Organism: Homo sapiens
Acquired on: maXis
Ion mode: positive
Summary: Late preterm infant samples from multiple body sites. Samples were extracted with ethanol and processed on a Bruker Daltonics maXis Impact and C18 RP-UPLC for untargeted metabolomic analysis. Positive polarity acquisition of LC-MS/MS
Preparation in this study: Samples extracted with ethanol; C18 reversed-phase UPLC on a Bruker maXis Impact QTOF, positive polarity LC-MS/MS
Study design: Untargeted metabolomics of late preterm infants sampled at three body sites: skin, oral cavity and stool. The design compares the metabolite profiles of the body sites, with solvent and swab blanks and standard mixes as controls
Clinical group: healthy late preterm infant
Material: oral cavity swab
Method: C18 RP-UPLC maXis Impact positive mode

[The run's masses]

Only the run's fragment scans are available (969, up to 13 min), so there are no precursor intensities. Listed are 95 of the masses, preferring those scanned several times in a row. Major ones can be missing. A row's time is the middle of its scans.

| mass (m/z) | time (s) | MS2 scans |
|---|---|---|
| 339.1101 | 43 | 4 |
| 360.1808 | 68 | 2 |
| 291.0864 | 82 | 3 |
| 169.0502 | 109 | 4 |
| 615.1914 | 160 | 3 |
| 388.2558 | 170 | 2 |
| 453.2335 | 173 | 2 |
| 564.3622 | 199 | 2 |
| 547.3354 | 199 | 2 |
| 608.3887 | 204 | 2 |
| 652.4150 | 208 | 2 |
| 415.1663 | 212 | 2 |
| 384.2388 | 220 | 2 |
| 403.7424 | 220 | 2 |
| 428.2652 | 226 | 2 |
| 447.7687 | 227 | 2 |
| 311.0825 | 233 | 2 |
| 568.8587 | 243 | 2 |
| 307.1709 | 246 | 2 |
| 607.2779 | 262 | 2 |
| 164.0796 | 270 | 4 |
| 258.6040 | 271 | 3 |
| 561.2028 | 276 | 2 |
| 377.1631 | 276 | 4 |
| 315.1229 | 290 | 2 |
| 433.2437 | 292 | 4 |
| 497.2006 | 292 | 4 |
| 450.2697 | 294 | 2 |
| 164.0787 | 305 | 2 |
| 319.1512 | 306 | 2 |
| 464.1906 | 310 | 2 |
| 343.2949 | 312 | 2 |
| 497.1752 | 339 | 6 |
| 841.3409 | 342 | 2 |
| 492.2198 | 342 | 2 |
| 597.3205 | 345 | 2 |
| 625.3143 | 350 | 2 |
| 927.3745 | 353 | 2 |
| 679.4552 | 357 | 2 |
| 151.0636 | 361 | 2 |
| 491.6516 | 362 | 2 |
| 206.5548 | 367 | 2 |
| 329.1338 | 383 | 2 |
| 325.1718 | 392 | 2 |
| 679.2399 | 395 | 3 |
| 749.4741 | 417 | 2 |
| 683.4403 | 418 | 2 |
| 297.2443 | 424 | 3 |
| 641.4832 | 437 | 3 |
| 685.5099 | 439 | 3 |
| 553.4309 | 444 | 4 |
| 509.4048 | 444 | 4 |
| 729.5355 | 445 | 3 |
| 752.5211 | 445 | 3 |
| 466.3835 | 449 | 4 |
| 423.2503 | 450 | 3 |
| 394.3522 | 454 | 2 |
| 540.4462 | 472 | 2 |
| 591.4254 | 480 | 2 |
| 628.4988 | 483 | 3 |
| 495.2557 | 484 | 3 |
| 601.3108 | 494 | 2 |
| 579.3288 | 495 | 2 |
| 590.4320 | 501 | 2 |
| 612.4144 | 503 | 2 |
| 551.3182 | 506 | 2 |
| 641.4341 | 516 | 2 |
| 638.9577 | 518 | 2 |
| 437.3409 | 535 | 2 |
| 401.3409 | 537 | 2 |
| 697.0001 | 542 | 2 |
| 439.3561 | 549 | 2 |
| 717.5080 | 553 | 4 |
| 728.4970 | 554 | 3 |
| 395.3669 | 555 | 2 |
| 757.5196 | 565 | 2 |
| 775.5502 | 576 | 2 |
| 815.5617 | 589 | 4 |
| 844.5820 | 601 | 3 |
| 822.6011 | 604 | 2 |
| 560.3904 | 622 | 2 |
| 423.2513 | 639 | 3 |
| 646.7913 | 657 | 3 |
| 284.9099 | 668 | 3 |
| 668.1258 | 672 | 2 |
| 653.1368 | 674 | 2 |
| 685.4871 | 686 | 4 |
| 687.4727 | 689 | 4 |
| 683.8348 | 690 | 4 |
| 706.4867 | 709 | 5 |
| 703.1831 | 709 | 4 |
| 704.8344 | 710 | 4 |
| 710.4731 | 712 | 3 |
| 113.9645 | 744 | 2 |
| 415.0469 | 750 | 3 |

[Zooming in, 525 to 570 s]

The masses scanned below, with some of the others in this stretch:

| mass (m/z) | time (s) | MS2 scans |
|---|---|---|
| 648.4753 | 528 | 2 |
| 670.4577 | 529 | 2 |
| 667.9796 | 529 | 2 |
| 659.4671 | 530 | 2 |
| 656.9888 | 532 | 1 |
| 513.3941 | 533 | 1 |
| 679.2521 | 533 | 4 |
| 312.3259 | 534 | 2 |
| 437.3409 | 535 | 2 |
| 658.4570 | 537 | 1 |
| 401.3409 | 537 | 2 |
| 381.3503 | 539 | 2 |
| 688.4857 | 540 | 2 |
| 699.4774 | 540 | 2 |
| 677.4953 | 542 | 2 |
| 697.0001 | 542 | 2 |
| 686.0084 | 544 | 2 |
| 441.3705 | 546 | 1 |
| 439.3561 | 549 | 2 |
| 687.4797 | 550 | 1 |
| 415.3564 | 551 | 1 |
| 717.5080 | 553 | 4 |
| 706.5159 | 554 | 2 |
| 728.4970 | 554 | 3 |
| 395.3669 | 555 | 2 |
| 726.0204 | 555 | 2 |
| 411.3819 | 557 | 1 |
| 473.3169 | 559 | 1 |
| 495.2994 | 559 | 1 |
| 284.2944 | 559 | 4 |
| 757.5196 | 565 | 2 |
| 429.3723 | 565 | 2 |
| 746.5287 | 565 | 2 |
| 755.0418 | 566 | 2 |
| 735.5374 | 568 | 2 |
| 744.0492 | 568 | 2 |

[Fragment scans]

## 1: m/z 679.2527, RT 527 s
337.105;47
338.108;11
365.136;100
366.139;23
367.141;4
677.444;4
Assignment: Ranked ion formulas (unconfirmed): C40H39O10+, score 0.19.

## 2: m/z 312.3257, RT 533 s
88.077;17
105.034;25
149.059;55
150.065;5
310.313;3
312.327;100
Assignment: Ion formula C20H42NO+; adduct and structure open. This scan alone may not settle the call.

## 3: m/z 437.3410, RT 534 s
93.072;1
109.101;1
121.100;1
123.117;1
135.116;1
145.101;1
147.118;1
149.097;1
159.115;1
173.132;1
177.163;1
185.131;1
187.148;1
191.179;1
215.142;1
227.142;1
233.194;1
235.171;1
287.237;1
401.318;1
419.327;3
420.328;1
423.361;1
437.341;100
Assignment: Ion formula probably C30H45O2+. (p = 0.70).
Assigned peaks:
  93.072 = C7H9+
  109.101 = C8H13+
  121.100 = C9H13+
  123.117 = C9H15+
  135.116 = C10H15+
  145.101 = C11H13+
  147.118 = C11H15+
  149.097 = C10H13O+
  173.132 = C13H17+
  177.163 = C13H21+
  187.148 = C14H19+
  191.179 = C14H23+
  215.142 = C15H19O+
  227.142 = C16H19O+
  235.171 = C15H23O2+
  287.237 = C20H31O+ loss of C10H14O
  401.318 = C30H41+ loss of 2 H2O
  437.341 = C30H45O2+ (precursor)

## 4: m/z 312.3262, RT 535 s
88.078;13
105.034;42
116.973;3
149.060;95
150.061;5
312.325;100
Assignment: Ion formula C20H42NO+; adduct and structure open. This scan alone may not settle the call.

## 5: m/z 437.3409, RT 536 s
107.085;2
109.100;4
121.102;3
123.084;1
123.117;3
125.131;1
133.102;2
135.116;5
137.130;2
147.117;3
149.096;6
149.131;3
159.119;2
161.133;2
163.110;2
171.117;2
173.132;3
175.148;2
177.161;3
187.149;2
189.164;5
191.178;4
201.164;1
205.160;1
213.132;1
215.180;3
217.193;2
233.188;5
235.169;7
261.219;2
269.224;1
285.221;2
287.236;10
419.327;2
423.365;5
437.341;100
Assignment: Ion formula C30H45O2+; adduct and structure open. This scan alone may not settle the call. (p = 0.98).
Structure candidates for C30H44O2 [M+H]+, most likely first:
  CC1CCC2(C)CCC3(C)C(=CC(=O)C4C5(C)C=CC(=O)C(C)(C)C5CCC43C)C2C1C (in silico): 8%
  CC1(C)CCC2(C)CCC3(C)C(=CC(=O)C4C5(C)C=CC(=O)C(C)(C)C5CCC43C)C2C1 (in silico): 5%
  not listed: 87%
Assigned peaks:
  107.085 = C8H11+
  109.100 = C8H13+
  121.102 = C9H13+
  123.117 = C9H15+
  133.102 = C10H13+
  135.116 = C10H15+
  147.117 = C11H15+
  149.096 = C10H13O+
  159.119 = C12H15+
  161.133 = C12H17+
  171.117 = C13H15+
  173.132 = C13H17+
  175.148 = C13H19+
  187.149 = C14H19+
  189.164 = C14H21+
  191.178 = C14H23+
  201.164 = C15H21+
  205.160 = C14H21O+
  215.180 = C16H23+
  235.169 = C15H23O2+
  261.219 = C18H29O+ loss of C12H16O
  285.221 = C20H29O+ loss of C10H16O
  287.236 = C20H31O+ loss of C10H14O
  437.341 = C30H45O2+ (precursor)

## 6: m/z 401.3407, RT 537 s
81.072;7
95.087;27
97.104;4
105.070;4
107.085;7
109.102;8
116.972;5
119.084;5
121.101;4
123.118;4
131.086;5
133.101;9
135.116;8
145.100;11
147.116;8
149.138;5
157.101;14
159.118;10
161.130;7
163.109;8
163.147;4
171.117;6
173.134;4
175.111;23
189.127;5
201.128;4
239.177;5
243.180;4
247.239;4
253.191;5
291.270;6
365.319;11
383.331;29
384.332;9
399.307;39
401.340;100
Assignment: Ion C27H45O2+, likely [M+H]+ of C27H44O2; structure open. This scan alone may not settle the call. (p = 0.89).
Structure candidates for C27H44O2 [M+H]+, most likely first:
  7-Oxocholesterol, CC(C)CCCC(C)C1CCC2C3C(=O)C=C4CC(O)CCC4(C)C3CCC12C: 46%
  CC(C)CCCC(C)C1CC(O)C2C3CC=C4CC(=O)CCC4(C)C3CCC12C: 9%
  CC(C)CCCC(C)C1CCC2C3=C(C(=O)CC21C)C1(C)CCC(O)CC1CC3: 5%
  CC(C)CCCC(C)C1CCC2C3C(=O)C=C4CCCC(O)C4(C)C3CCC12C: 3%
  not listed: 37%
Assigned peaks:
  95.087 = C7H11+
  105.070 = C8H9+
  107.085 = C8H11+
  109.102 = C8H13+
  121.101 = C9H13+
  123.118 = C9H15+
  131.086 = C10H11+
  133.101 = C10H13+
  135.116 = C10H15+
  145.100 = C11H13+
  147.116 = C11H15+
  157.101 = C12H13+
  159.118 = C12H15+
  163.147 = C12H19+
  171.117 = C13H15+
  173.134 = C13H17+
  175.111 = C12H15O+
  189.127 = C13H17O+
  201.128 = C14H17O+
  291.270 = C20H35O+ loss of C7H10O
  365.319 = C27H41+ loss of 2 H2O
  383.331 = C27H43O+ loss of H2O
  401.340 = C27H45O2+ (precursor)

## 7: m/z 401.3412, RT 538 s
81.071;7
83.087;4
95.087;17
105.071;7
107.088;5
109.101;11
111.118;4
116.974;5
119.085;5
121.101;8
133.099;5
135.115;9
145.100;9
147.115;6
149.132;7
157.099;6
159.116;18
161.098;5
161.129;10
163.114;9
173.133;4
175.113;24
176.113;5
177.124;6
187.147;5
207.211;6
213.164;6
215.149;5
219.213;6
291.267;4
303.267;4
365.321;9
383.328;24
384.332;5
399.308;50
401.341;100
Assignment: Ion formula C27H45O2+; adduct and structure open. This scan alone may not settle the call. (p = 0.98).
Assigned peaks:
  81.071 = C6H9+
  83.087 = C6H11+
  95.087 = C7H11+
  105.071 = C8H9+
  107.088 = C8H11+
  109.101 = C8H13+
  111.118 = C8H15+
  119.085 = C9H11+
  121.101 = C9H13+
  145.100 = C11H13+
  149.132 = C11H17+
  159.116 = C12H15+
  161.098 = C11H13O+
  163.114 = C11H15O+
  173.133 = C13H17+
  175.113 = C12H15O+
  187.147 = C14H19+
  207.211 = C15H27+ loss of C12H18O2
  213.164 = C16H21+ loss of C11H24O2
  219.213 = C16H27+ loss of C11H18O2
  291.267 = C20H35O+ loss of C7H10O
  303.267 = C21H35O+ loss of C6H10O
  365.321 = C27H41+ loss of 2 H2O
  383.328 = C27H43O+ loss of H2O
  401.341 = C27H45O2+ (precursor)

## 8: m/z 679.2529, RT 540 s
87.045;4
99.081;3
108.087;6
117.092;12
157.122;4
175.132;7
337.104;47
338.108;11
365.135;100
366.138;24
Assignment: Unassigned.

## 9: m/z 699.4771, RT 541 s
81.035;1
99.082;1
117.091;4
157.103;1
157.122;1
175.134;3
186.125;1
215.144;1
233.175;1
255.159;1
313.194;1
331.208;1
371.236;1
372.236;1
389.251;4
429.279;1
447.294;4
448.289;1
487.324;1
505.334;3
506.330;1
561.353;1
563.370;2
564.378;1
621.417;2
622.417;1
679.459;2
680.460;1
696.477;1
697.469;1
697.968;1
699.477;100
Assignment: Ranked ion formulas (unconfirmed): C42H68O6P+, score 0.10.

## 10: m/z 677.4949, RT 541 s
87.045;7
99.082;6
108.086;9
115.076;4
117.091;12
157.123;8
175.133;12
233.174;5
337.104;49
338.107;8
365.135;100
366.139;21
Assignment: Ranked ion formulas (unconfirmed): C40H70O6P+, score 0.11. Small ions: 87.045 C4H7O2+.

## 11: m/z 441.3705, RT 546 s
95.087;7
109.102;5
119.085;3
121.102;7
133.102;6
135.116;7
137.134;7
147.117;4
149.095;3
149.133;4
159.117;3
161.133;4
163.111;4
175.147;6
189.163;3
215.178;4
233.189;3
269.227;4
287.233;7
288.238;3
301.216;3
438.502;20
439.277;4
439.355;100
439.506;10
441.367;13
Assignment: Ion C30H49O2+, likely [M+H]+ of C30H48O2; structure open.

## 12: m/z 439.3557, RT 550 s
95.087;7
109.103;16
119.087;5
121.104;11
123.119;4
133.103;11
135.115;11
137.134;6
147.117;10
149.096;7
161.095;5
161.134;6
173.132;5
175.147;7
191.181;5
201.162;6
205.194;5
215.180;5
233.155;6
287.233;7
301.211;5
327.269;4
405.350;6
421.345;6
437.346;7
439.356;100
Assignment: Ion formula C30H47O2+; adduct and structure open. This scan alone may not settle the call. (p = 0.97).
Assigned peaks:
  95.087 = C7H11+
  109.103 = C8H13+
  119.087 = C9H11+
  123.119 = C9H15+
  133.103 = C10H13+
  137.134 = C10H17+
  147.117 = C11H15+
  149.096 = C10H13O+
  161.095 = C11H13O+
  161.134 = C12H17+
  173.132 = C13H17+
  175.147 = C13H19+
  191.181 = C14H23+
  215.180 = C16H23+
  233.155 = C15H21O2+
  327.269 = C23H35O+ loss of C7H12O
  421.345 = C30H45O+ loss of H2O
  439.356 = C30H47O2+ (precursor)

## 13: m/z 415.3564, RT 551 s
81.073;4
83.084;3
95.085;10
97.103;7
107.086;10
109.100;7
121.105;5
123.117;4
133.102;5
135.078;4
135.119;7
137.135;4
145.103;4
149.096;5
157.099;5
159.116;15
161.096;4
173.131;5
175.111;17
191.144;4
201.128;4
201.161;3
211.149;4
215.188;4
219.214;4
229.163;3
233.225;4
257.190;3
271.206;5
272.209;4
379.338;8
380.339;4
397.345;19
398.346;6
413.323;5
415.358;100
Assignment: Ion C28H47O2+, likely [M+H]+ of C28H46O2; structure open. (p = 0.84).
Structure candidates for C28H46O2 [M+H]+, most likely first:
  CC(C)C(C)CCC(C)C1CCC2C3C(C=O)=C4CC(O)CCC4(C)C3CCC12C: 15%
  7-Ketocampesterol, CC(C)C(C)CCC(C)C1CCC2C3C(=O)C=C4CC(O)CCC4(C)C3CCC12C: 14%
  CC(CCCC(C)(C)C)C1CCC2C3C(=O)C=C4CC(O)CCC4(C)C3CCC12C: 9%
  CCC(CCCC1CCC2C3C(=O)C=C4CC(O)CCC4(C)C3CCC12C)C(C)C: 8%
  not listed: 54%
Assigned peaks:
  95.085 = C7H11+
  97.103 = C7H13+
  107.086 = C8H11+
  109.100 = C8H13+
  123.117 = C9H15+
  133.102 = C10H13+
  135.119 = C10H15+
  137.135 = C10H17+
  145.103 = C11H13+
  149.096 = C10H13O+
  159.116 = C12H15+
  161.096 = C11H13O+
  175.111 = C12H15O+
  191.144 = C13H19O+
  201.128 = C14H17O+
  211.149 = C16H19+
  219.214 = C16H27+ loss of C12H20O2
  233.225 = C17H29+ loss of C11H18O2
  257.190 = C18H25O+ loss of C10H22O
  271.206 = C19H27O+ loss of C9H20O
  379.338 = C28H43+ loss of 2 H2O
  397.345 = C28H45O+ loss of H2O
  415.358 = C28H47O2+ (precursor)

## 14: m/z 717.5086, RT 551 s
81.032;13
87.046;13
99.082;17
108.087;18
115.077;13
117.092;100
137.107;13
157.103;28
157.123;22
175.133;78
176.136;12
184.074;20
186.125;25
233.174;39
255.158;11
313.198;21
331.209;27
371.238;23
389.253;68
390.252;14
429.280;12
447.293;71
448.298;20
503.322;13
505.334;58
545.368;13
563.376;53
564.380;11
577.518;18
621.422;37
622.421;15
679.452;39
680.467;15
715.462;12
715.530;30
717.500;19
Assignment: Ranked ion formulas (unconfirmed): C39H74O9P+, score 0.28; C46H69O6+, score 0.21. Small ions: 87.046 C4H7O2+.

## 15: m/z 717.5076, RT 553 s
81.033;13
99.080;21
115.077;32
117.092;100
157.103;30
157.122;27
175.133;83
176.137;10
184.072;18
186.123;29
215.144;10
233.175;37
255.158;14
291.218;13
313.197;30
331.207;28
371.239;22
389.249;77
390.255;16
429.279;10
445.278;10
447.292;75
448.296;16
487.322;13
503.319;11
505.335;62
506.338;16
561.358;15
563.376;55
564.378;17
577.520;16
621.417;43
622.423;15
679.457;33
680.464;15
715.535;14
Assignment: Ranked ion formulas (unconfirmed): C41H69N2O8+, score 0.08.

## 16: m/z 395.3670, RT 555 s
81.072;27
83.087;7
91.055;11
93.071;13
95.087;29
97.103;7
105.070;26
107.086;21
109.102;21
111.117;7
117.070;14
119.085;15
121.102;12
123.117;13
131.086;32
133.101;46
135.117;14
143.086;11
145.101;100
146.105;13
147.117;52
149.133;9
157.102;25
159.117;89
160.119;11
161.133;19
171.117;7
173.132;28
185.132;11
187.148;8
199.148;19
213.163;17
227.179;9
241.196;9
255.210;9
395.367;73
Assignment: Ion formula probably C29H47+. (p = 0.88).
Structure candidates, most likely first:
  Ikshusterol, CCC(CCC(C)C1CCC2C3C(O)C=C4CC(O)CCC4(C)C3CCC12C)C(C)C as [M+H-2H2O]+: 19%
  Stigmast-4-ene-3,6-diol, CCC(CCC(C)C1CCC2C3CC(O)C4=CC(O)CCC4(C)C3CCC12C)C(C)C as [M+H-2H2O]+: 4%
  CCC(CCC(C)C1CCC2C3C=CC4=CC=CCC4(C)C3CCC12C)C(C)C as [M+H]+: 4%
  not listed: 73%
Assigned peaks:
  81.072 = C6H9+
  83.087 = C6H11+
  91.055 = C7H7+
  93.071 = C7H9+
  95.087 = C7H11+
  97.103 = C7H13+
  105.070 = C8H9+
  107.086 = C8H11+
  109.102 = C8H13+
  111.117 = C8H15+
  117.070 = C9H9+
  119.085 = C9H11+
  121.102 = C9H13+
  123.117 = C9H15+
  131.086 = C10H11+
  133.101 = C10H13+
  135.117 = C10H15+
  143.086 = C11H11+
  145.101 = C11H13+
  147.117 = C11H15+
  149.133 = C11H17+
  157.102 = C12H13+
  159.117 = C12H15+
  161.133 = C12H17+
  171.117 = C13H15+
  173.132 = C13H17+
  185.132 = C14H17+
  187.148 = C14H19+
  199.148 = C15H19+ loss of C14H28
  213.163 = C16H21+ loss of C13H26
  227.179 = C17H23+ loss of C12H24
  241.196 = C18H25+ loss of C11H22
  255.210 = C19H27+ loss of C10H20
  395.367 = C29H47+ (precursor)

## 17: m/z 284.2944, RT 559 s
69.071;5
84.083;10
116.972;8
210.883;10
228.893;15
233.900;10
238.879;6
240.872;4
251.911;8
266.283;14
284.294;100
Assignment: Ion C18H38NO+, likely [M+H]+ of C18H37NO; structure open.

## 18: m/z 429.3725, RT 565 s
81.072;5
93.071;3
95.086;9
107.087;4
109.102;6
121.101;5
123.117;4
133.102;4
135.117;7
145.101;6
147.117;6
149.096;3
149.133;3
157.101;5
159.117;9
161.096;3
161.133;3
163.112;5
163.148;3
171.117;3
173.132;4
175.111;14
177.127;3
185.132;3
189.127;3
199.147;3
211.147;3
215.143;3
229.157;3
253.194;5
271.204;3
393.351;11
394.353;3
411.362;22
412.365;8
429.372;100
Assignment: [M+H]+ of C29H48O2; a weak lead is CCC(CCC(C)C1CCC2C3C(=O)C=C4CC(O)CCC4(C)C3CCC12C)C(C)C or something close to it. (p = 0.51). Class: Steroids and steroid derivatives.
Structure candidates for C29H48O2 [M+H]+, most likely first:
  CCC(CCC(C)C1CCC2C3C(=O)C=C4CC(O)CCC4(C)C3CCC12C)C(C)C: 24%
  6alpha-hydroxystigmast-4-en-3-one, CCC(CCC(C)C1CCC2C3CC(O)C4=CC(=O)CCC4(C)C3CCC12C)C(C)C: 10%
  CCC(CCC(C)C1CCC2C3C(C=O)=C4CC(O)CCC4(C)C3CCC12C)C(C)C: 5%
  not listed: 61%
Assigned peaks:
  81.072 = C6H9+
  93.071 = C7H9+
  95.086 = C7H11+
  107.087 = C8H11+
  109.102 = C8H13+
  121.101 = C9H13+
  123.117 = C9H15+
  133.102 = C10H13+
  135.117 = C10H15+
  145.101 = C11H13+
  147.117 = C11H15+
  149.096 = C10H13O+
  149.133 = C11H17+
  157.101 = C12H13+
  159.117 = C12H15+
  161.096 = C11H13O+
  161.133 = C12H17+
  163.112 = C11H15O+
  163.148 = C12H19+
  171.117 = C13H15+
  173.132 = C13H17+
  175.111 = C12H15O+
  177.127 = C12H17O+
  185.132 = C14H17+
  189.127 = C13H17O+
  199.147 = C15H19+
  211.147 = C16H19+
  215.143 = C15H19O+
  271.204 = C19H27O+ loss of C10H22O
  393.351 = C29H45+ loss of 2 H2O
  411.362 = C29H47O+ loss of H2O
  429.372 = C29H49O2+ (precursor)

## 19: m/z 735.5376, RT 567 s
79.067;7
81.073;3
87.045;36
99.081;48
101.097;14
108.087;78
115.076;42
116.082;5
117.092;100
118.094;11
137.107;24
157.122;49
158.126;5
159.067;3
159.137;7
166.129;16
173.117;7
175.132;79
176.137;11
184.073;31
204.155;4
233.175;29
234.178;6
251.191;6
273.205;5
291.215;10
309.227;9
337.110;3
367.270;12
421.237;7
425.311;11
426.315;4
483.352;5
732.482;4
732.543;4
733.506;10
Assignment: Ion formula probably C42H76N2O6P+. This scan alone may not settle the call. (p = 0.60).
Assigned peaks:
  87.045 = C4H7O2+
  99.081 = C6H11O+
  101.097 = C6H13O+
  115.076 = C6H11O2+
  117.092 = C6H13O2+
  137.107 = C8H13N2+
  157.122 = C9H17O2+
  159.137 = C9H19O2+
  173.117 = C9H17O3+
  175.132 = C9H19O3+
  184.073 = C5H15NO4P+
  367.270 = C17H40N2O4P+

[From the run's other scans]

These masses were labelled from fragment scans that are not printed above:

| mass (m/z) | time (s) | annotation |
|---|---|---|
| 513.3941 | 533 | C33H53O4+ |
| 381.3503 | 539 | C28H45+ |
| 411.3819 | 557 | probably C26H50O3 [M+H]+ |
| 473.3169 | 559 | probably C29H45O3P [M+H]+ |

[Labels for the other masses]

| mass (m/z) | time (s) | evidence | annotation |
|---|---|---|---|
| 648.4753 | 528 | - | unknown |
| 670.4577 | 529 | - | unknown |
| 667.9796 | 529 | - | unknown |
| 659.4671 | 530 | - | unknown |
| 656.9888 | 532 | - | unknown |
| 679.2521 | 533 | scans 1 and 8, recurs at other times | unknown (perhaps background, or a peak's tail) |
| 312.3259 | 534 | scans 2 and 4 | probably C20H42NO+ |
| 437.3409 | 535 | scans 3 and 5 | tentatively C30H45O2+ |
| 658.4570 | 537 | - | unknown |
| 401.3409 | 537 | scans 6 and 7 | probably C27H44O2 [M+H]+ |
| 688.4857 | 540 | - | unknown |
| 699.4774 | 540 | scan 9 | unknown |
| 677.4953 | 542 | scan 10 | unknown |
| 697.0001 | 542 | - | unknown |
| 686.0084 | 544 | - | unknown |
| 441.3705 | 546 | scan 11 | probably C30H48O2 [M+H]+ |
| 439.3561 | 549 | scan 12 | probably C30H47O2+ |
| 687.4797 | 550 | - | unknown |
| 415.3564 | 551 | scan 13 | probably C28H46O2 [M+H]+ |
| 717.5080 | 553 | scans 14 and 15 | unknown |
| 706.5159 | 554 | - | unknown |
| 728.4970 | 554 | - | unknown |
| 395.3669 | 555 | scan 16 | tentatively C29H47+ |
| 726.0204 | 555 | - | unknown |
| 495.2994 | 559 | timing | probably [M+Na]+ of the molecule that gives 473.3169 (C29H45O3P) |
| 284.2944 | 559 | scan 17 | probably C18H37NO [M+H]+ |
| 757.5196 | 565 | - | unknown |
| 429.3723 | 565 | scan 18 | tentatively CCC(CCC(C)C1CCC2C3C(=O)C=C4CC(O)CCC4(C)C3CCC12C)C(C)C or an isomer, C29H48O2 [M+H]+ |
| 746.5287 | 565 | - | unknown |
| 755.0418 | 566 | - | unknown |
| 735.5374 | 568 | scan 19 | tentatively C42H76N2O6P+ |
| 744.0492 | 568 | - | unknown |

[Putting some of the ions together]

- At 559 s, 2 masses probably come from one molecule, C29H45O3P: 473.3169 [M+H]+ and 495.2994 [M+Na]+.